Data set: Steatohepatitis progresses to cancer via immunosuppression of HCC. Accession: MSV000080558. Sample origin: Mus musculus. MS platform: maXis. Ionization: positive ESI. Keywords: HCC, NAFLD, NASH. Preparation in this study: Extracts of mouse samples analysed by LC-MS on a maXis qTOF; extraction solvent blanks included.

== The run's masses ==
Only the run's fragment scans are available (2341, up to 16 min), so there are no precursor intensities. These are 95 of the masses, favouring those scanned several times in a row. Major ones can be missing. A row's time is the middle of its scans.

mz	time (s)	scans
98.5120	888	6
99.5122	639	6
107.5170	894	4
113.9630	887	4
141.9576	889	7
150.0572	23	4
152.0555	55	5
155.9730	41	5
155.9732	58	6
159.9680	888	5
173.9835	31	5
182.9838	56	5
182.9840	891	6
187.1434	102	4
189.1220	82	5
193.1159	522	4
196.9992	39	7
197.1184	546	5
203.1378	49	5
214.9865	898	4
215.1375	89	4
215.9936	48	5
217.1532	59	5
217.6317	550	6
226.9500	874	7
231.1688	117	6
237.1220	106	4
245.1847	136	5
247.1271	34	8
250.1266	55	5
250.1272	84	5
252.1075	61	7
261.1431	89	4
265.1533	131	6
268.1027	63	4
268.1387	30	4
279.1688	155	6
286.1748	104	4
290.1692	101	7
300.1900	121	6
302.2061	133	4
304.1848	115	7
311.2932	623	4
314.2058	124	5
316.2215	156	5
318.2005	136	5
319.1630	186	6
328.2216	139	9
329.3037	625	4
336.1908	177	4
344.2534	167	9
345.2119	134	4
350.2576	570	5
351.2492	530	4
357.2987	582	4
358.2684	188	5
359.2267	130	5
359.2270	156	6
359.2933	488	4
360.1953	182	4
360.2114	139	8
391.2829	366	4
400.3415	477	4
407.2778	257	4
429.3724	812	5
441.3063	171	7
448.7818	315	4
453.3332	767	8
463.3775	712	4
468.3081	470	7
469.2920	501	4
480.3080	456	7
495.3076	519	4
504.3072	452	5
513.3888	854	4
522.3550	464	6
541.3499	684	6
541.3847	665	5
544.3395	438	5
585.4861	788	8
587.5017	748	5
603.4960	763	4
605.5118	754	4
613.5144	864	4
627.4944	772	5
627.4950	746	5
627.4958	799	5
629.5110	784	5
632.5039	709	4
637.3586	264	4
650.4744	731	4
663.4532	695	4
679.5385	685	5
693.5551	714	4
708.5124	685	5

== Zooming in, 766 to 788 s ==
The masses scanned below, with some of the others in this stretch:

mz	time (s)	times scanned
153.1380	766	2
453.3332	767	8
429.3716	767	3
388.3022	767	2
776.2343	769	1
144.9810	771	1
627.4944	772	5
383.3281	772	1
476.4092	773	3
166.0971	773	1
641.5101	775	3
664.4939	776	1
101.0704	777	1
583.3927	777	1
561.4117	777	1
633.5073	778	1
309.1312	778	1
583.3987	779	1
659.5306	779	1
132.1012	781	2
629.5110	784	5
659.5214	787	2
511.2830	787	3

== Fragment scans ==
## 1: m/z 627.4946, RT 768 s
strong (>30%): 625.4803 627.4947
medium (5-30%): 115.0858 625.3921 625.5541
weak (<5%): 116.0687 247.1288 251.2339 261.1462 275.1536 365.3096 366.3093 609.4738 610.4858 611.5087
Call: Ion formula probably C38H68NaO5+. A better scan would help confirm this.

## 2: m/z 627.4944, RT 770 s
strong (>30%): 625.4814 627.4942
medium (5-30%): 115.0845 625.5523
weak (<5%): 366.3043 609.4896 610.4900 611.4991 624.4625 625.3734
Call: Ion formula probably C40H67O5+. A better scan would help confirm this.

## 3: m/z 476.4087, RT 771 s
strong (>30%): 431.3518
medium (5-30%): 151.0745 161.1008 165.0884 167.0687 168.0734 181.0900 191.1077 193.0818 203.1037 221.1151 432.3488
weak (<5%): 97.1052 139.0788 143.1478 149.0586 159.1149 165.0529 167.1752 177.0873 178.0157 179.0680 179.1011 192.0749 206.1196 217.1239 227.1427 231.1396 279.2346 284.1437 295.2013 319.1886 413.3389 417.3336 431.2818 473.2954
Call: Ion formula probably C30H54NO3+. A better scan would help confirm this. Estimated probability 0.74.
Annotated peaks: 149.0586: C9H9O2+; 151.0745: C9H11O2+; 165.0529: C9H9O3+; 165.0884: C10H13O2+; 167.0687: C9H11O3+; 191.1077: C12H15O2+; 203.1037: C13H15O2+; 221.1151: C13H17O3+; 431.3518: C28H47O3+ (loss of C2H7N); 432.3488: C27H46NO3+ (loss of C3H8)

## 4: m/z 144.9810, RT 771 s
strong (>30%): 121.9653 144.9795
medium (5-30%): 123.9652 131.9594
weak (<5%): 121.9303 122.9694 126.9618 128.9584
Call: Likely inorganic or metal-containing ion. Estimated probability 0.80.

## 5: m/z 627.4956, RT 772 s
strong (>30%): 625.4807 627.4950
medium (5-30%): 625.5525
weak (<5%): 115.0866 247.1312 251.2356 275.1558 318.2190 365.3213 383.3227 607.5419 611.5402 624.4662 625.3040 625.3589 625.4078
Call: Ion formula probably C40H67O5+. A better scan would help confirm this.

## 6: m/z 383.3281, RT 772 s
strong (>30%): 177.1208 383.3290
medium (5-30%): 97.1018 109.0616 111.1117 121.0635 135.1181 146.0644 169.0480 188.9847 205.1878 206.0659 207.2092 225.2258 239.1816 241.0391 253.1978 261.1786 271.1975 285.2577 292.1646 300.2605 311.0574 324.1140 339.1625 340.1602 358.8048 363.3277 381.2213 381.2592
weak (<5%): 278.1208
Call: Ion formula probably C27H43O+. A better scan would help confirm this.

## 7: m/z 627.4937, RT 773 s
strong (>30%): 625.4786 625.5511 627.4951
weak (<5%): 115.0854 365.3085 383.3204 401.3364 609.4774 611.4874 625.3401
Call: Ion formula probably C40H67O5+. A better scan would help confirm this.

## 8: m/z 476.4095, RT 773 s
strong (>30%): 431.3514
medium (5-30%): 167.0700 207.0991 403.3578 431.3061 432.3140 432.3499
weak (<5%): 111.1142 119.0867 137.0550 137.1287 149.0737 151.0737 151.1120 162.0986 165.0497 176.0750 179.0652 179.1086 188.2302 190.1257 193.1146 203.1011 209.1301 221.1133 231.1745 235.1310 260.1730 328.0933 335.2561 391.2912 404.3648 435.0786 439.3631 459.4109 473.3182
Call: Ion formula probably C30H54NO3+. A better scan would help confirm this. Estimated probability 0.74.
Annotated peaks: 167.0700: C9H11O3+; 207.0991: C12H15O3+; 403.3578: C27H47O2+ (loss of C3H7NO); 431.3514: C28H47O3+ (loss of C2H7N)

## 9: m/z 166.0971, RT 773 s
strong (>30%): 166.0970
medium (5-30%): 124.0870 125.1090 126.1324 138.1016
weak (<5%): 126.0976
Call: Likely formula C8H11N3O ([M+H]+, ion C8H12N3O+). A better scan would help confirm this. Estimated probability 0.77.
Annotated peaks: 124.0870: C6H10N3+ (loss of C2H2O); 138.1016: C7H12N3+ (loss of CO); 166.0970: C8H12N3O+ (precursor)

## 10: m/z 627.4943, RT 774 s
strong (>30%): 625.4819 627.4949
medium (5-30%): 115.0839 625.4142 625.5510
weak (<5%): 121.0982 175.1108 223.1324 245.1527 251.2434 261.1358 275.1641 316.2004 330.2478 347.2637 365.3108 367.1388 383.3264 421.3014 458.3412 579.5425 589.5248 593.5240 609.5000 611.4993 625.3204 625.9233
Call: Ion formula probably C40H67O5+. A better scan would help confirm this.

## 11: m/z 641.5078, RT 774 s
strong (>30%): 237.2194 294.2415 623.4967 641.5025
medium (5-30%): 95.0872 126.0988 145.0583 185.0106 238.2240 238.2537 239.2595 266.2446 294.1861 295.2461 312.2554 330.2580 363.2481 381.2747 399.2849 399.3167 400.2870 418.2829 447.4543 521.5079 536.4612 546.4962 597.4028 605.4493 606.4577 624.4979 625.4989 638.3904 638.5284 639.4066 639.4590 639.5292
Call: Likely formula C36H68N2O7 ([M+H]+, ion C36H69N2O7+). Estimated probability 0.91.
Possible structures for C36H68N2O7 [M+H]+ (probability): Topostin D (D640), CCCCCCCCCCCCCC(CC(=O)NCC(=O)NC(CO)C(=O)O)OC(=O)CCCCCCCCCCCC(C)C: 0.14; CC(C)CCCCCCCCCCCC(=O)OC(CCCCCCCCCCC(C)C)CC(=O)NCC(=O)NC(CO)C(=O)O: 0.14; NAGlySer 15:0/16:0, CCCCCCCCCCCCCCC(=O)OC(CCCCCCCC)CCCCCCC(=O)NCC(=O)NC(CO)C(=O)O: 0.04; none of these: 0.68
Annotated peaks: 145.0583: C5H9N2O3+; 237.2194: C16H29O+; 238.2537: C16H32N+; 266.2446: C17H32NO+; 294.1861: C20H24NO+; 294.2415: C18H32NO2+; 363.2481: C17H35N2O6+; 381.2747: C21H37N2O4+; 399.2849: C21H39N2O5+; 399.3167: C22H43N2O4+; 447.4543: C31H59O+ (loss of C5H10N2O6); 536.4612: C33H62NO4+ (loss of C3H7NO3); 623.4967: C36H67N2O6+ (loss of H2O); 641.5025: C36H69N2O7+ (precursor)

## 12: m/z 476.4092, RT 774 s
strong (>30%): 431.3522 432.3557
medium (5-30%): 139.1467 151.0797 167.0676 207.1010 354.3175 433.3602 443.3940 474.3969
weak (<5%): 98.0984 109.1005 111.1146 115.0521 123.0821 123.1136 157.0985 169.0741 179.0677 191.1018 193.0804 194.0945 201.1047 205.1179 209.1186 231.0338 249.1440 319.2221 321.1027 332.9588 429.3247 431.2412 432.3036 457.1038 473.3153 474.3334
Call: Ion formula probably C30H54NO3+. A better scan would help confirm this. Estimated probability 0.75.
Annotated peaks: 109.1005: C8H13+; 111.1146: C8H15+; 115.0521: C9H7+; 139.1467: C10H19+; 157.0985: C12H13+; 167.0676: C9H11O3+; 179.0677: C10H11O3+; 207.1010: C12H15O3+; 319.2221: C20H31O3+ (loss of C10H23N); 431.3522: C28H47O3+ (loss of C2H7N)

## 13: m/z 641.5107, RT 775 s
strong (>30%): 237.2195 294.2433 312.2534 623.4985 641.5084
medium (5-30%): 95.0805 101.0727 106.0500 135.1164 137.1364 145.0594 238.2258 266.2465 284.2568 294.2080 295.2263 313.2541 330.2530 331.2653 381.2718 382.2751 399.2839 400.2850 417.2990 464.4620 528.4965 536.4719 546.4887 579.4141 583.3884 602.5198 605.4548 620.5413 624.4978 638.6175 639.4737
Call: [M+H]+ of C36H68N2O7; a weak lead is NAGlySer 15:0/16:0, CCCCCCCCCCCCCCC(=O)OC(CCCCCCCC)CCCCCCC(=O)NCC(=O)NC(CO)C(=O)O or something close to it. Estimated probability 0.66.
Possible structures for C36H68N2O7 [M+H]+ (probability): NAGlySer 15:0/16:0, CCCCCCCCCCCCCCC(=O)OC(CCCCCCCC)CCCCCCC(=O)NCC(=O)NC(CO)C(=O)O: 0.22; CC(C)CCCCCCCCCCCC(=O)OC(CCCCCCCCCCC(C)C)CC(=O)NCC(=O)NC(CO)C(=O)O: 0.18; Topostin D (D640), CCCCCCCCCCCCCC(CC(=O)NCC(=O)NC(CO)C(=O)O)OC(=O)CCCCCCCCCCCC(C)C: 0.16; none of these: 0.44
Annotated peaks: 106.0500: C3H8NO3+; 135.1164: C10H15+; 145.0594: C5H9N2O3+; 237.2195: C16H29O+; 266.2465: C17H32NO+; 284.2568: C17H34NO2+; 294.2433: C18H32NO2+; 295.2263: C18H31O3+; 312.2534: C18H34NO3+; 381.2718: C21H37N2O4+; 382.2751: C18H40NO7+; 399.2839: C21H39N2O5+; 528.4965: C32H66NO4+ (loss of C4H3NO3); 546.4887: C35H64NO3+ (loss of CH5NO4); 623.4985: C36H67N2O6+ (loss of H2O); 641.5084: C36H69N2O7+ (precursor)

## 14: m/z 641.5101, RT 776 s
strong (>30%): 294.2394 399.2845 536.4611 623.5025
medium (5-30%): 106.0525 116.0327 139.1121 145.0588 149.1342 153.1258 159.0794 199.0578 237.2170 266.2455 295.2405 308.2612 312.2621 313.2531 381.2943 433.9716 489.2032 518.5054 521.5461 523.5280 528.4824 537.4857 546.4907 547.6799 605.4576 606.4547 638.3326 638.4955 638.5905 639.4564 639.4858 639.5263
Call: Likely formula C36H68N2O7 ([M+H]+, ion C36H69N2O7+). Estimated probability 0.89. Likely class: Carboxylic acids and derivatives. A better scan would help confirm this.
Possible structures for C36H68N2O7 [M+H]+ (probability): NAGlySer 15:0/16:0, CCCCCCCCCCCCCCC(=O)OC(CCCCCCCC)CCCCCCC(=O)NCC(=O)NC(CO)C(=O)O: 0.29; CC(C)CCCCCCCCCCCC(=O)OC(CCCCCCCCCCC(C)C)CC(=O)NCC(=O)NC(CO)C(=O)O: 0.15; Topostin D (D640), CCCCCCCCCCCCCC(CC(=O)NCC(=O)NC(CO)C(=O)O)OC(=O)CCCCCCCCCCCC(C)C: 0.09; none of these: 0.47
Annotated peaks: 116.0327: C4H6NO3+; 139.1121: C9H15O+; 145.0588: C5H9N2O3+; 153.1258: C10H17O+; 159.0794: C11H11O+; 199.0578: C9H11O5+; 266.2455: C17H32NO+; 294.2394: C18H32NO2+; 313.2531: C22H33O+; 399.2845: C21H39N2O5+; 536.4611: C33H62NO4+ (loss of C3H7NO3); 537.4857: C34H65O4+ (loss of C2H4N2O3); 546.4907: C35H64NO3+ (loss of CH5NO4); 623.5025: C36H67N2O6+ (loss of H2O)

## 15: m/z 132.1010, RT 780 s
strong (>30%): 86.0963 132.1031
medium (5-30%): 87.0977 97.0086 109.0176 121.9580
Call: Losses from the precursor: CH2O2 to 86.0963. Fragments with one fitting formula: 86.0963 C5H12N+. Often a marker: 86.0963 (leucine or isoleucine immonium); isomers are possible. Candidate ion formulas, none certain: C6H14NO2+ 0.13.

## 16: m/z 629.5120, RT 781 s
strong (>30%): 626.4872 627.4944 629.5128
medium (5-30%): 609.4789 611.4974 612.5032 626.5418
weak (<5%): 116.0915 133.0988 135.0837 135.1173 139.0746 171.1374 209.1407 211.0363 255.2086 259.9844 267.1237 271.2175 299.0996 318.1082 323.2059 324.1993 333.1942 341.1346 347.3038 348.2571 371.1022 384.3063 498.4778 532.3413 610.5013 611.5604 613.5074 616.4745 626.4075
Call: Ion formula probably C38H70NaO5+.

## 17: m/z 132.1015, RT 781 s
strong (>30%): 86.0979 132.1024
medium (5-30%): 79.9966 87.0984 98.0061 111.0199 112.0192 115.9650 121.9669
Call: Composition C6H14NO2+; not identified further. A better scan would help confirm this.

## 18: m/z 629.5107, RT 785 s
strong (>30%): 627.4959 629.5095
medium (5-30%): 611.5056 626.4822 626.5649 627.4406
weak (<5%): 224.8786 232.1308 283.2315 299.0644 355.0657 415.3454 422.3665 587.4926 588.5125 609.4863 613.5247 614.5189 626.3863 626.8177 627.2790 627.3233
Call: Ion formula probably C38H70NaO5+. Another ion of the same compound would help confirm this.

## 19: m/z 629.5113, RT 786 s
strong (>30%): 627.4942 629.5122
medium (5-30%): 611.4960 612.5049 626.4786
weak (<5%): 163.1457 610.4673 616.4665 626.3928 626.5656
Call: Ion formula probably C38H70NaO5+.

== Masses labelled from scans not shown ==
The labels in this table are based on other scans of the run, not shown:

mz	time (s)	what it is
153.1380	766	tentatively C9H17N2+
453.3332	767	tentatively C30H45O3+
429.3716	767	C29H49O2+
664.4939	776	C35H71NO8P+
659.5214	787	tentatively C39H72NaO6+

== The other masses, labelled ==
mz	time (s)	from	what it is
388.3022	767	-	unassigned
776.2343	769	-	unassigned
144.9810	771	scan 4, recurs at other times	probably an inorganic or metal-containing ion (perhaps background, or a peak's tail)
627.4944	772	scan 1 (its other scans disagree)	tentatively C38H68NaO5+
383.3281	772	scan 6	tentatively C27H43O+
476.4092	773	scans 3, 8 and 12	tentatively C30H54NO3+
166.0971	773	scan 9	probably C8H11N3O [M+H]+
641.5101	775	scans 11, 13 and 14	tentatively NAGlySer 15:0/16:0 or an isomer, C36H68N2O7 [M+H]+
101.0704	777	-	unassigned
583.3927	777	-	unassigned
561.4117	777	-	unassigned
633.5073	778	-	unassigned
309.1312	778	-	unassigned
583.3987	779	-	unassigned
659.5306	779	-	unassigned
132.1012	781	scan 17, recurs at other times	probably C6H14NO2+ (perhaps background, or a peak's tail)
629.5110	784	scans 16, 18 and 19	tentatively C38H70NaO5+
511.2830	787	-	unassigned